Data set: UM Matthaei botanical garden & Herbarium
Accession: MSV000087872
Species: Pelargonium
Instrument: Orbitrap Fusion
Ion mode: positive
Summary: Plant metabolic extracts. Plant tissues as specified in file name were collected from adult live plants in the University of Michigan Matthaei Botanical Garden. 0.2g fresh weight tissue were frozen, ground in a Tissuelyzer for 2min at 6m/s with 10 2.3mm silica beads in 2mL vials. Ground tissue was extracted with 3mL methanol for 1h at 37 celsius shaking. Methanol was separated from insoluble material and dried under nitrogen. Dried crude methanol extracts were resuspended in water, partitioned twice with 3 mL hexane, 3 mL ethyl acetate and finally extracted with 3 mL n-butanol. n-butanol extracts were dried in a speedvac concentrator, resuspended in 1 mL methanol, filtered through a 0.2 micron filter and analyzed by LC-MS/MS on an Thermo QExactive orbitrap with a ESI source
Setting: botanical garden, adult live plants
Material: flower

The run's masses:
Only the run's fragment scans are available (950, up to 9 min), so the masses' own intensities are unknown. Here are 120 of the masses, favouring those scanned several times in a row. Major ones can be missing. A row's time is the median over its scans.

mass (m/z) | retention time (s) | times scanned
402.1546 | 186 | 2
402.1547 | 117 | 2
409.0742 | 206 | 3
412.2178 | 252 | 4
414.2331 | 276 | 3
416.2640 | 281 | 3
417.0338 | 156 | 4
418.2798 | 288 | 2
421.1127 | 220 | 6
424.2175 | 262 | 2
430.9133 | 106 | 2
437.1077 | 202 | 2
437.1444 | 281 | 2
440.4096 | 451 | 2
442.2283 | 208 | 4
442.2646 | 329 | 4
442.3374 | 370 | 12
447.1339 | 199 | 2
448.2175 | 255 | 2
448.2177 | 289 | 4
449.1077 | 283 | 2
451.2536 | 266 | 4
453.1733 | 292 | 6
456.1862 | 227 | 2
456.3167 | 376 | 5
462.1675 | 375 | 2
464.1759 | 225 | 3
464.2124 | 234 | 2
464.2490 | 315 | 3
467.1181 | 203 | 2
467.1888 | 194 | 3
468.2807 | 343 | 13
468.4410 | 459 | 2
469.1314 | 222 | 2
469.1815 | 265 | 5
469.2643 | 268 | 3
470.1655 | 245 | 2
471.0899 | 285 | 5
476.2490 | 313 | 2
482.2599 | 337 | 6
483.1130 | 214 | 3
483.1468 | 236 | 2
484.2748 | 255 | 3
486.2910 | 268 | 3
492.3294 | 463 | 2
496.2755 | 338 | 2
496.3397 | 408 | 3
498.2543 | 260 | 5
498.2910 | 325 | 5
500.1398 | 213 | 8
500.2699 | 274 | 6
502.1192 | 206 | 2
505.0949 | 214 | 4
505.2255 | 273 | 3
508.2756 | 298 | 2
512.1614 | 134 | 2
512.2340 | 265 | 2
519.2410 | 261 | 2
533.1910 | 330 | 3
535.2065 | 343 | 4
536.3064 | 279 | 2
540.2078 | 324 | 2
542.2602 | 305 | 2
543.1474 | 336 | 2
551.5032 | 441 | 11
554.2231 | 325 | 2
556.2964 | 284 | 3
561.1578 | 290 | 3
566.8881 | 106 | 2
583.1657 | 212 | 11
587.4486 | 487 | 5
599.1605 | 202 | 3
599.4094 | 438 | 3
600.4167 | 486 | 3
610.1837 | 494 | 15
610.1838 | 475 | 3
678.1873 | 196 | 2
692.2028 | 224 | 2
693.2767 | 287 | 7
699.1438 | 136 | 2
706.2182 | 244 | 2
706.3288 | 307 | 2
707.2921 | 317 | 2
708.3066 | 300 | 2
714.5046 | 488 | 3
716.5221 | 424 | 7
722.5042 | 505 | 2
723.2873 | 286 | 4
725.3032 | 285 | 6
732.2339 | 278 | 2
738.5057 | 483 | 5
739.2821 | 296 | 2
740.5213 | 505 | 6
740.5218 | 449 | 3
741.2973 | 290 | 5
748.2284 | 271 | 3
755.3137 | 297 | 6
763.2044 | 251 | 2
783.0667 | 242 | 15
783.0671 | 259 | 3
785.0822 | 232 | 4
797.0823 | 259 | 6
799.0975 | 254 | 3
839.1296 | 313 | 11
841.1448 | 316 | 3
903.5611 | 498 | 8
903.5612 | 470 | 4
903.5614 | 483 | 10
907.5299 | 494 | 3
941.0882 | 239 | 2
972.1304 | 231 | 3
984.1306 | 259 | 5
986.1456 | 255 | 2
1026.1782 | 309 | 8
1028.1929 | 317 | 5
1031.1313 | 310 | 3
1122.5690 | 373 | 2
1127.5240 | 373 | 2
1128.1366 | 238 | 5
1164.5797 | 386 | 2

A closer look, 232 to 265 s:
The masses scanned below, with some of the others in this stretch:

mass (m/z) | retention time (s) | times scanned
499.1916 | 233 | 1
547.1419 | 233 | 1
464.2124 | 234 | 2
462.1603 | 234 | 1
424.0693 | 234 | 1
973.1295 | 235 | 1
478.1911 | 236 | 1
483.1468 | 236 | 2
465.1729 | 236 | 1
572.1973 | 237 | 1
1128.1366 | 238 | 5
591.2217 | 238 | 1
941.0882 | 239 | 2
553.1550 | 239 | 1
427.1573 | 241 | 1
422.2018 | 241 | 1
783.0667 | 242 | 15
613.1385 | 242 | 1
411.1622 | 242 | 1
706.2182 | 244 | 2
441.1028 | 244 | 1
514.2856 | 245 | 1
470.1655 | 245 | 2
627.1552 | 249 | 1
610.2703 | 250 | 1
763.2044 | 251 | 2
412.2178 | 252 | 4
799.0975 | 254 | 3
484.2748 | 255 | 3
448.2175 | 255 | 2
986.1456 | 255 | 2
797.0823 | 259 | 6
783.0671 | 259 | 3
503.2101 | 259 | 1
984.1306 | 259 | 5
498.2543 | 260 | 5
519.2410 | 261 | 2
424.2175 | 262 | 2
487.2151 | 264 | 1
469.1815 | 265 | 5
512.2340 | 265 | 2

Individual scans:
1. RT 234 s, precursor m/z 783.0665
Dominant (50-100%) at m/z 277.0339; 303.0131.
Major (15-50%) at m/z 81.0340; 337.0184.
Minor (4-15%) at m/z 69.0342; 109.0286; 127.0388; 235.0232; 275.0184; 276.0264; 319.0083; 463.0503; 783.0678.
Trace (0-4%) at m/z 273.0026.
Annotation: The ion is C34H23O22+.
Assigned peaks:
- 69.0342 C4H5O+
- 81.0340 C5H5O+
- 109.0286 C6H5O2+
- 127.0388 C6H7O3+
- 235.0232 C11H7O6+
- 275.0184 C13H7O7+
- 277.0339 C13H9O7+
- 337.0184 C14H9O10+
- 463.0503 C20H15O13+
- 783.0678 C34H23O22+ precursor

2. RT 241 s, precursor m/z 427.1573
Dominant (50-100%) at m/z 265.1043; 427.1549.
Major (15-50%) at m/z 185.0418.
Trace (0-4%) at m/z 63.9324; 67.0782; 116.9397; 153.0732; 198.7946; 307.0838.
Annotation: Losses from the precursor: C6H10O5 to 265.1043. Tentative formulas, best first: C24H27O5S+ 0.39. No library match.

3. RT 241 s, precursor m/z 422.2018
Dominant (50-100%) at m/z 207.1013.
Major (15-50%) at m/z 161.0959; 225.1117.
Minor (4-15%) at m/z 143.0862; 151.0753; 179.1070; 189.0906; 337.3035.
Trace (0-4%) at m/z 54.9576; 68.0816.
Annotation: Ion C18H32NO10+, likely [M+NH4]+ of C18H28O10; structure open.
Assigned peaks:
- 143.0862 C11H11+
- 151.0753 C9H11O2+
- 161.0959 C11H13O+
- 179.1070 C11H15O2+
- 189.0906 C12H13O2+
- 207.1013 C12H15O3+
- 225.1117 C12H17O4+ (C6H15NO6 lost)

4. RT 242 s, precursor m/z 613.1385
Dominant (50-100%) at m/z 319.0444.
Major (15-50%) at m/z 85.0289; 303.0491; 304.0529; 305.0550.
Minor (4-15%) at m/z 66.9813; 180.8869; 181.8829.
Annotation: The ion is C26H29O17+.
Assigned peaks:
- 85.0289 C4H5O2+
- 303.0491 C15H11O7+
- 319.0444 C15H11O8+

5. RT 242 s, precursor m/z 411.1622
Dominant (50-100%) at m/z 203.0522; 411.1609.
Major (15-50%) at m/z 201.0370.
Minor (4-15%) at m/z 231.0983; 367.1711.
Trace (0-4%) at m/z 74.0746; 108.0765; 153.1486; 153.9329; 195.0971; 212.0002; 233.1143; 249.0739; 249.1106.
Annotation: Ion C18H28NaO9+, likely [M+Na]+ of C18H28O9; structure open.
Assigned peaks:
- 201.0370 C6H10NaO6+
- 203.0522 C6H12NaO6+
- 233.1143 C12H18NaO3+ (C6H10O6 lost)
- 249.0739 C11H14NaO5+ (C7H14O4 lost)
- 411.1609 C18H28NaO9+ precursor

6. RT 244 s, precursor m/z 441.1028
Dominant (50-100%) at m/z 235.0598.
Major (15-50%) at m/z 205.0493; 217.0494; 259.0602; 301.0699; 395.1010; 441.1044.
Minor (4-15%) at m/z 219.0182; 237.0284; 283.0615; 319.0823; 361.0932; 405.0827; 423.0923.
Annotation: Ion C19H21O12+, likely [M+H]+ of C19H20O12; structure open. Class: Benzopyrans.
Structure candidates for C19H20O12 [M+H]+, most likely first:
- Cc1cc(=O)c2c(O)c(C3OC(COC(=O)CC(=O)O)C(O)C(O)C3O)c(O)cc2o1 (in silico): 0.08
- Cc1cc(=O)c2c(O)cc(O)c(C3OC(COC(=O)CC(=O)O)C(O)C(O)C3O)c2o1 (in silico): 0.06
- none of these: 0.86
Assigned peaks:
- 205.0493 C11H9O4+
- 217.0494 C12H9O4+
- 235.0598 C12H11O5+
- 259.0602 C14H11O5+ (C5H10O7 lost)
- 301.0699 C16H13O6+ (C3H8O6 lost)
- 319.0823 C16H15O7+ (C3H6O5 lost)
- 361.0932 C18H17O8+ (CH4O4 lost)
- 405.0827 C19H17O10+ (2 H2O lost)
- 423.0923 C19H19O11+ (H2O lost)
- 441.1044 C19H21O12+ precursor

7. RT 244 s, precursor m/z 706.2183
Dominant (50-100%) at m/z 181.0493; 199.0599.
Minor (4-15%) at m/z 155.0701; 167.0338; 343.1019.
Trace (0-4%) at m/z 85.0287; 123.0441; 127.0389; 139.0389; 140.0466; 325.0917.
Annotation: Ion C29H40NO19+, likely [M+NH4]+ of C29H36O19; structure open. Class: Tannins.
Assigned peaks:
- 155.0701 C8H11O3+
- 167.0338 C8H7O4+
- 181.0493 C9H9O4+
- 199.0599 C9H11O5+
- 343.1019 C15H19O9+

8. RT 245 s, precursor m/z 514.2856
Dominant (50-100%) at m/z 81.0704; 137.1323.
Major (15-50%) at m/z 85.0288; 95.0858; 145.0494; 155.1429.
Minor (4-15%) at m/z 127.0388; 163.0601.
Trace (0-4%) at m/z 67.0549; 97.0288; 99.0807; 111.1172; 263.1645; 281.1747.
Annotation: Ion C22H44NO12+, likely [M+NH4]+ of C22H40O12; structure open.
Assigned peaks:
- 81.0704 C6H9+
- 85.0288 C4H5O2+
- 95.0858 C7H11+
- 127.0388 C6H7O3+
- 137.1323 C10H17+
- 145.0494 C6H9O4+
- 155.1429 C10H19O+
- 163.0601 C6H11O5+

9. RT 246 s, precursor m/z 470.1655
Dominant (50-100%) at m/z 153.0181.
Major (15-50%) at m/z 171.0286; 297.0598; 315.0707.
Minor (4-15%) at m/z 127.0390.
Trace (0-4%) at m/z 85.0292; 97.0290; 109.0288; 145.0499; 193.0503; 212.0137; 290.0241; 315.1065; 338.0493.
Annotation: [M+NH4]+ of C21H24O11; a weak lead is O=C(OCC1OC(Oc2ccc(CCO)cc2)C(O)C(O)C1O)c1cc(O)c(O)c(O)c1 or something close to it.
Structure candidates for C21H24O11 [M+NH4]+, most likely first:
- 6'-O-Galloylsalidroside, O=C(OCC1OC(OCCc2ccc(O)cc2)C(O)C(O)C1O)c1cc(O)c(O)c(O)c1: 0.10
- O=C(OCC1OC(Oc2ccc(CCO)cc2)C(O)C(O)C1O)c1cc(O)c(O)c(O)c1: 0.10
- none of these: 0.80
Assigned peaks:
- 127.0390 C6H7O3+
- 153.0181 C7H5O4+
- 171.0286 C7H7O5+
- 297.0598 C13H13O8+ (C8H15NO3 lost)
- 315.0707 C13H15O9+ (C8H13NO2 lost)

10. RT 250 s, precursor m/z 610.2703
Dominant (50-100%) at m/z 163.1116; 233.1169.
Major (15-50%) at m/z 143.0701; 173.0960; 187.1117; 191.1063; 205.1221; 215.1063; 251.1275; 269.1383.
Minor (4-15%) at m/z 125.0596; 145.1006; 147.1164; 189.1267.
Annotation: Ion C26H44NO15+, likely [M+NH4]+ of C26H40O15; structure open.
Assigned peaks:
- 125.0596 C7H9O2+
- 143.0701 C7H11O3+
- 145.1006 C11H13+
- 147.1164 C11H15+
- 163.1116 C11H15O+
- 173.0960 C12H13O+
- 187.1117 C13H15O+
- 189.1267 C13H17O+
- 191.1063 C12H15O2+
- 205.1221 C13H17O2+
- 215.1063 C14H15O2+
- 233.1169 C14H17O3+
- 251.1275 C14H19O4+
- 269.1383 C14H21O5+

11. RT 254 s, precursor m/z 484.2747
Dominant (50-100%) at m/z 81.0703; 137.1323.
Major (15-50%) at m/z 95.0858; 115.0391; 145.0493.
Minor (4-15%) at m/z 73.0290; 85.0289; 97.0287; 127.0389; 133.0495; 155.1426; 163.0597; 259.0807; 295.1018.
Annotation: Ion C21H42NO11+, likely [M+NH4]+ of C21H38O11; structure open.
Assigned peaks:
- 73.0290 C3H5O2+
- 81.0703 C6H9+
- 85.0289 C4H5O2+
- 95.0858 C7H11+
- 97.0287 C5H5O2+
- 115.0391 C5H7O3+
- 127.0389 C6H7O3+
- 133.0495 C5H9O4+
- 137.1323 C10H17+
- 145.0493 C6H9O4+
- 155.1426 C10H19O+
- 163.0597 C6H11O5+
- 259.0807 C11H15O7+
- 295.1018 C11H19O9+ (C10H23NO2 lost)

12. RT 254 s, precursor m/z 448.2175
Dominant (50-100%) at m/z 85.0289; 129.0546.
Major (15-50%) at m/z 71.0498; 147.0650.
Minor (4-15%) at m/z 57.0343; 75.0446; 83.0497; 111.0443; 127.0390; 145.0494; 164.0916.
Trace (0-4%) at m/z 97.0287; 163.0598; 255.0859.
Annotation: [M+NH4]+ of C20H30O10; a weak lead is CC1OC(OC2C(O)C(CO)OC(OCCc3ccccc3)C2O)C(O)C(O)C1O or something close to it.
Assigned peaks:
- 57.0343 C3H5O+
- 71.0498 C4H7O+
- 75.0446 C3H7O2+
- 83.0497 C5H7O+
- 85.0289 C4H5O2+
- 111.0443 C6H7O2+
- 127.0390 C6H7O3+
- 129.0546 C6H9O3+
- 145.0494 C6H9O4+
- 147.0650 C6H11O4+
- 164.0916 C6H14NO4+

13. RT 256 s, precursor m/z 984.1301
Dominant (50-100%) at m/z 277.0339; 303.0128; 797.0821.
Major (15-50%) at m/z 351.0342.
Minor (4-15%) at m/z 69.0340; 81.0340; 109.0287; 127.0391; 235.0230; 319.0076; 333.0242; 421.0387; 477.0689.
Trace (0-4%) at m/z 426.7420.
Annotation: The ion is C42H34NO27+. Class: Tannins.
Structure candidates for C42H30O27 [M+NH4]+, most likely first:
- COC(=O)C(=O)CC1C(=O)OC2C3COC(=O)c4cc(O)c(O)c(O)c4-c4c(cc(O)c(O)c4O)C(=O)OC2C(OC(=O)c2cc(O)c(O)c4c2C1C(=O)O4)C(OC(=O)c1cc(O)c(O)c(O)c1)O3: 0.08
- COC(=O)C1(O)C(=O)C2=C3C(=O)OC(C2O)C(C2OC(=O)c4cc(O)c(O)c(O)c4-c4c(cc(O)c(O)c4O)C(=O)OCC2OC(=O)c2cc(O)c(O)c(O)c2)OC(=O)c2cc(O)c(O)c(O)c2C31: 0.04
- none of these: 0.88
Assigned peaks:
- 69.0340 C4H5O+
- 81.0340 C5H5O+
- 109.0287 C6H5O2+
- 127.0391 C6H7O3+
- 235.0230 C11H7O6+
- 277.0339 C13H9O7+
- 333.0242 C15H9O9+
- 351.0342 C15H11O10+
- 797.0821 C35H25O22+ (C7H9NO5 lost)

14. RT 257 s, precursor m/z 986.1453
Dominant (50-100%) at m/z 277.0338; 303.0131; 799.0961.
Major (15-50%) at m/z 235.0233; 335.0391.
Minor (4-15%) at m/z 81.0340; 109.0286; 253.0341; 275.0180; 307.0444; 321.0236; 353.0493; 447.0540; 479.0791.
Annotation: [M+NH4]+ of C42H32O27; a weak lead is COC(=O)CC1C(=O)OC2C3COC(=O)c4cc(O)c(O)c(O)c4-c4c(cc(O)c(O)c4O)C(=O)OC2C(OC(=O)c2cc(O)c(O)c4c2C1C(O)C(=O)O4)C(OC(=O)c1cc(O)c(O)c(O)c1)O3 or something close to it.
Structure candidates for C42H32O27 [M+NH4]+, most likely first:
- COC(=O)CC1C(=O)OC2C3COC(=O)c4cc(O)c(O)c(O)c4-c4c(cc(O)c(O)c4O)C(=O)OC2C(OC(=O)c2cc(O)c(O)c4c2C1C(O)C(=O)O4)C(OC(=O)c1cc(O)c(O)c(O)c1)O3: 0.32
- C=C1OC(C(=O)O)C(C(=CC(=O)O)C(=O)OC2C3COC(=O)c4cc(O)c(O)c(O)c4-c4c(cc(O)c(O)c4O)C(=O)OC2C(O)C(OC(=O)c2cc(O)c(O)c(O)c2)O3)c2c1cc(O)c(O)c2O: 0.06
- O=COCC1C(=O)OC2C3COC(=O)c4cc(O)c(O)c(O)c4-c4c(cc(O)c(O)c4O)C(=O)COC2C(OC(=O)c2cc(O)c(O)c4c2C1C(O)C(=O)O4)C(OC(=O)c1cc(O)c(O)c(O)c1)O3: 0.04
- none of these: 0.58
Assigned peaks:
- 81.0340 C5H5O+
- 109.0286 C6H5O2+
- 235.0233 C11H7O6+
- 253.0341 C11H9O7+
- 275.0180 C13H7O7+
- 277.0338 C13H9O7+
- 307.0444 C14H11O8+
- 321.0236 C14H9O9+
- 335.0391 C15H11O9+
- 353.0493 C15H13O10+

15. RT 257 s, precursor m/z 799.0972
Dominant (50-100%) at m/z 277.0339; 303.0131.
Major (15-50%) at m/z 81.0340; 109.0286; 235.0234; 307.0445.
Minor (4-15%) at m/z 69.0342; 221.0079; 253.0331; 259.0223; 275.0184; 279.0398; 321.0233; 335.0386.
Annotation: The ion is C35H27O22+.
Assigned peaks:
- 69.0342 C4H5O+
- 81.0340 C5H5O+
- 109.0286 C6H5O2+
- 235.0234 C11H7O6+
- 275.0184 C13H7O7+
- 277.0339 C13H9O7+
- 307.0445 C14H11O8+
- 321.0233 C14H9O9+

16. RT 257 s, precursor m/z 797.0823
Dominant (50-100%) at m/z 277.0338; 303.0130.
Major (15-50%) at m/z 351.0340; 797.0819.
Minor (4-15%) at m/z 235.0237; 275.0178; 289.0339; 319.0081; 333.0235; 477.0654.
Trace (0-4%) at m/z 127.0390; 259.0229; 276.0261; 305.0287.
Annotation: The ion is C35H25O22+.
Assigned peaks:
- 235.0237 C11H7O6+
- 275.0178 C13H7O7+
- 277.0338 C13H9O7+
- 289.0339 C14H9O7+
- 333.0235 C15H9O9+
- 351.0340 C15H11O10+
- 477.0654 C21H17O13+
- 797.0819 C35H25O22+ precursor

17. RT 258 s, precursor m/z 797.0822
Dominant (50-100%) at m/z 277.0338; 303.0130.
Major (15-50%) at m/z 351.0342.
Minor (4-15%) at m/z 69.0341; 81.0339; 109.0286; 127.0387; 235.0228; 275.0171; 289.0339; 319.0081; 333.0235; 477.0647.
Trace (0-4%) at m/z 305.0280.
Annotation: The ion is C35H25O22+. Class: Tannins.
Assigned peaks:
- 69.0341 C4H5O+
- 81.0339 C5H5O+
- 109.0286 C6H5O2+
- 127.0387 C6H7O3+
- 277.0338 C13H9O7+
- 289.0339 C14H9O7+
- 333.0235 C15H9O9+
- 351.0342 C15H11O10+

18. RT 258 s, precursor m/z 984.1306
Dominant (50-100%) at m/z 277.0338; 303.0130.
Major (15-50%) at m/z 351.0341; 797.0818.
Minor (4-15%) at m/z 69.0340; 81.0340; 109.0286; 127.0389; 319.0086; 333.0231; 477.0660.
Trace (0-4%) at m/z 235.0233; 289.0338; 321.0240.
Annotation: The ion is C42H34NO27+.
Structure candidates for C42H30O27 [M+NH4]+, most likely first:
- COC(=O)C(=O)CC1C(=O)OC2C3COC(=O)c4cc(O)c(O)c(O)c4-c4c(cc(O)c(O)c4O)C(=O)OC2C(OC(=O)c2cc(O)c(O)c4c2C1C(=O)O4)C(OC(=O)c1cc(O)c(O)c(O)c1)O3: 0.08
- COC(=O)C1(O)C(=O)C2=C3C(=O)OC(C2O)C(C2OC(=O)c4cc(O)c(O)c(O)c4-c4c(cc(O)c(O)c4O)C(=O)OCC2OC(=O)c2cc(O)c(O)c(O)c2)OC(=O)c2cc(O)c(O)c(O)c2C31: 0.04
- none of these: 0.88
Assigned peaks:
- 69.0340 C4H5O+
- 81.0340 C5H5O+
- 109.0286 C6H5O2+
- 127.0389 C6H7O3+
- 277.0338 C13H9O7+
- 333.0231 C15H9O9+
- 351.0341 C15H11O10+
- 477.0660 C21H17O13+
- 797.0818 C35H25O22+ (C7H9NO5 lost)

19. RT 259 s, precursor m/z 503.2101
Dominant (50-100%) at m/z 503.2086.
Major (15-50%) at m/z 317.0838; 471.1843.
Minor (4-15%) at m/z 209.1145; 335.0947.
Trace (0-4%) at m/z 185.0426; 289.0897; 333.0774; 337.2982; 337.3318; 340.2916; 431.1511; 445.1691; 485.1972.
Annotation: Ion C21H36NaO12+, likely [M+Na]+ of C21H36O12; structure open.
Assigned peaks:
- 185.0426 C6H10NaO5+
- 209.1145 C10H18NaO3+
- 289.0897 C10H18NaO8+
- 317.0838 C11H18NaO9+ (C10H18O3 lost)
- 335.0947 C11H20NaO10+ (C10H16O2 lost)
- 431.1511 C17H28NaO11+ (C4H8O lost)
- 471.1843 C20H32NaO11+ (CH4O lost)
- 503.2086 C21H36NaO12+ precursor

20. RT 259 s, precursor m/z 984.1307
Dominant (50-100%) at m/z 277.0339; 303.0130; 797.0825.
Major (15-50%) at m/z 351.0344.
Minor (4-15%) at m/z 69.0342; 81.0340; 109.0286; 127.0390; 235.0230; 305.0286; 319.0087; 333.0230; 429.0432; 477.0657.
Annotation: The ion is C42H34NO27+.
Structure candidates for C42H30O27 [M+NH4]+, most likely first:
- COC(=O)C(=O)CC1C(=O)OC2C3COC(=O)c4cc(O)c(O)c(O)c4-c4c(cc(O)c(O)c4O)C(=O)OC2C(OC(=O)c2cc(O)c(O)c4c2C1C(=O)O4)C(OC(=O)c1cc(O)c(O)c(O)c1)O3: 0.08
- COC(=O)C1(O)C(=O)C2=C3C(=O)OC(C2O)C(C2OC(=O)c4cc(O)c(O)c(O)c4-c4c(cc(O)c(O)c4O)C(=O)OCC2OC(=O)c2cc(O)c(O)c(O)c2)OC(=O)c2cc(O)c(O)c(O)c2C31: 0.04
- none of these: 0.88
Assigned peaks:
- 69.0342 C4H5O+
- 81.0340 C5H5O+
- 109.0286 C6H5O2+
- 127.0390 C6H7O3+
- 235.0230 C11H7O6+
- 277.0339 C13H9O7+
- 305.0286 C14H9O8+
- 351.0344 C15H11O10+
- 477.0657 C21H17O13+
- 797.0825 C35H25O22+ (C7H9NO5 lost)

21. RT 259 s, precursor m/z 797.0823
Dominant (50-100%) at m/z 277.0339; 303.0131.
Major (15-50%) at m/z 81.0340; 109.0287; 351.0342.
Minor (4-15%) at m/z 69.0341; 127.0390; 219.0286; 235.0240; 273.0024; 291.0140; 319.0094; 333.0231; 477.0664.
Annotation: The ion is C35H25O22+.
Assigned peaks:
- 69.0341 C4H5O+
- 81.0340 C5H5O+
- 109.0287 C6H5O2+
- 127.0390 C6H7O3+
- 219.0286 C11H7O5+
- 235.0240 C11H7O6+
- 277.0339 C13H9O7+
- 291.0140 C13H7O8+
- 333.0231 C15H9O9+
- 351.0342 C15H11O10+
- 477.0664 C21H17O13+

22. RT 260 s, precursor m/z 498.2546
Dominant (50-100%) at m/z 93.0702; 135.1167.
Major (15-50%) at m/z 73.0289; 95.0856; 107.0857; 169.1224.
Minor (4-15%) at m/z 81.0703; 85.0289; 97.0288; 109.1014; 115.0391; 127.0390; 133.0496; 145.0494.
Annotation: Comes out with scan 19, and together they fit one molecule, C21H36O12, as [M+Na]+ there and [M+NH4]+ here. So this ion is probably C21H40NO12+.
Assigned peaks:
- 73.0289 C3H5O2+
- 81.0703 C6H9+
- 85.0289 C4H5O2+
- 93.0702 C7H9+
- 95.0856 C7H11+
- 97.0288 C5H5O2+
- 107.0857 C8H11+
- 109.1014 C8H13+
- 115.0391 C5H7O3+
- 127.0390 C6H7O3+
- 133.0496 C5H9O4+
- 135.1167 C10H15+
- 145.0494 C6H9O4+
- 169.1224 C10H17O2+

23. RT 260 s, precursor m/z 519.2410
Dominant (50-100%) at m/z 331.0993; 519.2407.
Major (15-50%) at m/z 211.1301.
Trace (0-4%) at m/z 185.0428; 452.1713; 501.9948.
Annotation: The ion is C22H40NaO12+.
Structure candidates for C22H40O12 [M+Na]+, most likely first:
- COC(=O)CCCCCCCCOC1OC(CO)C(O)C(O)C1OC1OC(C)C(O)C(O)C1O: 0.19
- COC(=O)CCCCCCCCOC1OC(CO)C(O)CC1(O)C1OC(CO)C(O)C(O)C1O: 0.06
- COC(=O)CCCCCCCCOC1OC(CO)C(O)C(O)C1OC1CC(O)C(O)C(CO)O1: 0.04
- none of these: 0.71
Assigned peaks:
- 211.1301 C10H20NaO3+
- 331.0993 C12H20NaO9+ (C10H20O3 lost)
- 519.2407 C22H40NaO12+ precursor

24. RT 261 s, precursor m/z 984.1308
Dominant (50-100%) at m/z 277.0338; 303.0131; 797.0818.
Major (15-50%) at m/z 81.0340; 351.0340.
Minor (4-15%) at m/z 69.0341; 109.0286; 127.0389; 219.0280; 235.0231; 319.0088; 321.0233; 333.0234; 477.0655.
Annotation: The ion is C42H34NO27+. Class: Tannins.
Structure candidates for C42H30O27 [M+NH4]+, most likely first:
- COC(=O)C(=O)CC1C(=O)OC2C3COC(=O)c4cc(O)c(O)c(O)c4-c4c(cc(O)c(O)c4O)C(=O)OC2C(OC(=O)c2cc(O)c(O)c4c2C1C(=O)O4)C(OC(=O)c1cc(O)c(O)c(O)c1)O3: 0.08
- COC(=O)C1(O)C(=O)C2=C3C(=O)OC(C2O)C(C2OC(=O)c4cc(O)c(O)c(O)c4-c4c(cc(O)c(O)c4O)C(=O)OCC2OC(=O)c2cc(O)c(O)c(O)c2)OC(=O)c2cc(O)c(O)c(O)c2C31: 0.04
- none of these: 0.88
Assigned peaks:
- 69.0341 C4H5O+
- 81.0340 C5H5O+
- 109.0286 C6H5O2+
- 127.0389 C6H7O3+
- 219.0280 C11H7O5+
- 235.0231 C11H7O6+
- 277.0338 C13H9O7+
- 321.0233 C14H9O9+
- 333.0234 C15H9O9+
- 351.0340 C15H11O10+
- 477.0655 C21H17O13+
- 797.0818 C35H25O22+ (C7H9NO5 lost)

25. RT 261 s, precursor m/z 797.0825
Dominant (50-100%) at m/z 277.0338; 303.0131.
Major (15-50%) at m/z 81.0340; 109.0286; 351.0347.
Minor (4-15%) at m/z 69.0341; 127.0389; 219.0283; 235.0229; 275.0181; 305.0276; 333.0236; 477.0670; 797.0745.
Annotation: The ion is C35H25O22+. Class: Tannins.
Assigned peaks:
- 69.0341 C4H5O+
- 81.0340 C5H5O+
- 109.0286 C6H5O2+
- 127.0389 C6H7O3+
- 219.0283 C11H7O5+
- 235.0229 C11H7O6+
- 275.0181 C13H7O7+
- 277.0338 C13H9O7+
- 333.0236 C15H9O9+
- 351.0347 C15H11O10+
- 477.0670 C21H17O13+
- 797.0745 C35H25O22+ precursor

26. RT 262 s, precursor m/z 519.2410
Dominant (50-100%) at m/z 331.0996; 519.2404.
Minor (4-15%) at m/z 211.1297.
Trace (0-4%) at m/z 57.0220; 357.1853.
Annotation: The ion is C22H40NaO12+. Class: Fatty Acyls.
Structure candidates for C22H40O12 [M+Na]+, most likely first:
- COC(=O)CCCCCCCCOC1OC(CO)C(O)CC1OC1OC(CO)C(O)C(O)C1O: 0.24
- COC(=O)CCCCCCCCOC1OC(C)C(O)C(O)C1OC1OC(CO)C(O)C(O)C1O: 0.13
- COC(=O)CCCCCCCCOC1CC(O)C(OC2OC(CO)C(O)C(O)C2O)C(CO)O1: 0.11
- COC(=O)CCCCCCCCOC1OC(CO)CC(O)C1OC1OC(CO)C(O)C(O)C1O: 0.08
- COC(=O)CCCCCCCCOC1OC(CO)C(O)C(O)C1OC1OC(C)C(O)C(O)C1O: 0.06
- none of these: 0.38
Assigned peaks:
- 211.1297 C10H20NaO3+
- 331.0996 C12H20NaO9+ (C10H20O3 lost)
- 519.2404 C22H40NaO12+ precursor

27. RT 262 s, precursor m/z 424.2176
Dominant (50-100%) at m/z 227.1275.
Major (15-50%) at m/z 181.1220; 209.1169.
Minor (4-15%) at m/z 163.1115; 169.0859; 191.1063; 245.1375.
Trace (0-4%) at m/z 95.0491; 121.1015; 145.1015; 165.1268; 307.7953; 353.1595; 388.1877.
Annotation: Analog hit: a known compound | CC1=C(COC2OC(CO)C(O)C(O)C2O)C(C(CO)C(=O)O)CC1 | [M+NH4]+ | delta +44.0262 | +C2H4O. Likely C18H30O10, observed as [M+NH4]+. The link is tentative.
Assigned peaks:
- 95.0491 C6H7O+
- 121.1015 C9H13+
- 163.1115 C11H15O+
- 165.1268 C11H17O+
- 181.1220 C11H17O2+
- 191.1063 C12H15O2+
- 209.1169 C12H17O3+
- 227.1275 C12H19O4+ (C6H15NO6 lost)

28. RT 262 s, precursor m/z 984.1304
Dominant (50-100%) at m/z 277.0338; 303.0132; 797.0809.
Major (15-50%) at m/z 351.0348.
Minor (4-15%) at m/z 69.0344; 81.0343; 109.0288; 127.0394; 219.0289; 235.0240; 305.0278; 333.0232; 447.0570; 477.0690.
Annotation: The ion is C42H34NO27+.
Structure candidates for C42H30O27 [M+NH4]+, most likely first:
- COC(=O)C(=O)CC1C(=O)OC2C3COC(=O)c4cc(O)c(O)c(O)c4-c4c(cc(O)c(O)c4O)C(=O)OC2C(OC(=O)c2cc(O)c(O)c4c2C1C(=O)O4)C(OC(=O)c1cc(O)c(O)c(O)c1)O3: 0.08
- COC(=O)C1(O)C(=O)C2=C3C(=O)OC(C2O)C(C2OC(=O)c4cc(O)c(O)c(O)c4-c4c(cc(O)c(O)c4O)C(=O)OCC2OC(=O)c2cc(O)c(O)c(O)c2)OC(=O)c2cc(O)c(O)c(O)c2C31: 0.04
- none of these: 0.88
Assigned peaks:
- 69.0344 C4H5O+
- 81.0343 C5H5O+
- 109.0288 C6H5O2+
- 127.0394 C6H7O3+
- 219.0289 C11H7O5+
- 235.0240 C11H7O6+
- 277.0338 C13H9O7+
- 333.0232 C15H9O9+
- 351.0348 C15H11O10+
- 447.0570 C20H15O12+
- 797.0809 C35H25O22+ (C7H9NO5 lost)

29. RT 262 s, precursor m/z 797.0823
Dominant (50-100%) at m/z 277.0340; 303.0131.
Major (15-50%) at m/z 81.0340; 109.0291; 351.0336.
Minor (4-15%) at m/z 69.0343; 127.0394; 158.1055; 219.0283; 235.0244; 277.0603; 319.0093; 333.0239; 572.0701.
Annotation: The ion is C35H25O22+.
Assigned peaks:
- 69.0343 C4H5O+
- 81.0340 C5H5O+
- 109.0291 C6H5O2+
- 127.0394 C6H7O3+
- 219.0283 C11H7O5+
- 235.0244 C11H7O6+
- 277.0340 C13H9O7+
- 333.0239 C15H9O9+
- 351.0336 C15H11O10+

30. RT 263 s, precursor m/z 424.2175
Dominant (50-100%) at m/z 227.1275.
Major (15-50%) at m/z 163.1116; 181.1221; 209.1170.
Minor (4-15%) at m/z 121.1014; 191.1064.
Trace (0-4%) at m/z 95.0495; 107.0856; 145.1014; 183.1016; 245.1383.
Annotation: Level 3: related to the [M+NH4]+ ion of a known compound, CC1=C(COC2OC(CO)C(O)C(O)C2O)C(C(CO)C(=O)O)CC1, with +C2H4O (+44.0262 Da). Likely C18H30O10, observed as [M+NH4]+. The formula is firmer than the structure.
Assigned peaks:
- 95.0495 C6H7O+
- 107.0856 C8H11+
- 121.1014 C9H13+
- 163.1116 C11H15O+
- 181.1221 C11H17O2+
- 183.1016 C10H15O3+
- 191.1064 C12H15O2+
- 209.1170 C12H17O3+
- 227.1275 C12H19O4+ (C6H15NO6 lost)

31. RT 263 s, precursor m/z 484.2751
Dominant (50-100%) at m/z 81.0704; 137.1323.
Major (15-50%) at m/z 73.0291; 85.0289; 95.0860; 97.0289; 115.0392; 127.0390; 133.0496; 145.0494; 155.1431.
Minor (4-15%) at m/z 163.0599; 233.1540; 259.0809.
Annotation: Ion C21H42NO11+, likely [M+NH4]+ of C21H38O11; structure open.
Assigned peaks:
- 73.0291 C3H5O2+
- 81.0704 C6H9+
- 85.0289 C4H5O2+
- 95.0860 C7H11+
- 97.0289 C5H5O2+
- 115.0392 C5H7O3+
- 127.0390 C6H7O3+
- 133.0496 C5H9O4+
- 137.1323 C10H17+
- 145.0494 C6H9O4+
- 155.1431 C10H19O+
- 163.0599 C6H11O5+
- 233.1540 C15H21O2+
- 259.0809 C11H15O7+

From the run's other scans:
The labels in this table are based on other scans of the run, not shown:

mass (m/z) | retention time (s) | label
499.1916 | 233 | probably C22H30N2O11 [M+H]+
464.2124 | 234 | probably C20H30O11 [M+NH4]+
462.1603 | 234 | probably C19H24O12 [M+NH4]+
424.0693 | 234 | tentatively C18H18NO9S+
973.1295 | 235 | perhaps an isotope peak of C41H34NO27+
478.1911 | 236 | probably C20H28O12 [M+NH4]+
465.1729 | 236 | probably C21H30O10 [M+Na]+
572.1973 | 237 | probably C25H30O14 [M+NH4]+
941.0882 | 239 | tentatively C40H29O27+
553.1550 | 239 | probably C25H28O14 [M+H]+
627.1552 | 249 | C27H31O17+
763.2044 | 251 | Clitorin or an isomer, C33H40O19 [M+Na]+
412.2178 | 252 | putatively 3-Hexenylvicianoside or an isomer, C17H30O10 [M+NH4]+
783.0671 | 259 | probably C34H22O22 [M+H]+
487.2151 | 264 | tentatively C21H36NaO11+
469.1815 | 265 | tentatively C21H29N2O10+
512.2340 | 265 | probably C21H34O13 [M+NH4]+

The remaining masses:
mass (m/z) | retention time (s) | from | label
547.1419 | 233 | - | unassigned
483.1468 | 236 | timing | probably [M+Na]+ of the molecule that gives 478.1911 (C20H28O12)
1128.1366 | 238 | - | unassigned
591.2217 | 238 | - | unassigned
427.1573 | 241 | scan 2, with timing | probably [M+Na]+ of the molecule that gives 422.2018 (C18H28O10)
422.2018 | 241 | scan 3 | probably C18H28O10 [M+NH4]+
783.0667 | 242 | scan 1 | C34H23O22+
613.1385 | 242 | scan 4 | C26H29O17+
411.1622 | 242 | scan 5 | probably C18H28O9 [M+Na]+
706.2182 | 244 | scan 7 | probably C29H36O19 [M+NH4]+
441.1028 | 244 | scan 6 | probably C19H20O12 [M+H]+
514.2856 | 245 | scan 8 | probably C22H40O12 [M+NH4]+
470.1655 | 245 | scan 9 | tentatively O=C(OCC1OC(Oc2ccc(CCO)cc2)C(O)C(O)C1O)c1cc(O)c(O)c(O)c1 or an isomer, C21H24O11 [M+NH4]+
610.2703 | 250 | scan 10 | probably C26H40O15 [M+NH4]+
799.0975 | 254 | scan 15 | C35H27O22+
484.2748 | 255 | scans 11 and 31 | probably C21H38O11 [M+NH4]+
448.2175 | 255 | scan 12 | tentatively CC1OC(OC2C(O)C(CO)OC(OCCc3ccccc3)C2O)C(O)C(O)C1O or an isomer, C20H30O10 [M+NH4]+
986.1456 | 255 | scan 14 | tentatively COC(=O)CC1C(=O)OC2C3COC(=O)c4cc(O)c(O)c(O)c4-c4c(cc(O)c(O)c4O)C(=O)OC2C(OC(=O)c2cc(O)c(O)c4c2C1C(O)C(=O)O4)C(OC(=O)c1cc(O)c(O)c(O)c1)O3 or an isomer, C42H32O27 [M+NH4]+
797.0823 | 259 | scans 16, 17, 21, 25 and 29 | C35H25O22+
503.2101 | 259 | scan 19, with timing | probably [M+Na]+ of the molecule that gives 498.2543 (C21H36O12)
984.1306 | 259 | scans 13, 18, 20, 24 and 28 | C42H34NO27+
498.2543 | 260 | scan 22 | probably C21H36O12 [M+NH4]+
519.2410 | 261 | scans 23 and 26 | C22H40NaO12+
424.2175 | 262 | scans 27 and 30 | probably C18H30O10 [M+NH4]+

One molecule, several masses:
- At 236 s, 2 masses probably come from one molecule, C20H28O12: 478.1911 [M+NH4]+ and 483.1468 [M+Na]+.
- At 241 s, 2 masses probably come from one molecule, C18H28O10: 422.2018 [M+NH4]+ and 427.1573 [M+Na]+.
- At 260 s, 2 masses probably come from one molecule, C21H36O12: 498.2543 [M+NH4]+ and 503.2101 [M+Na]+.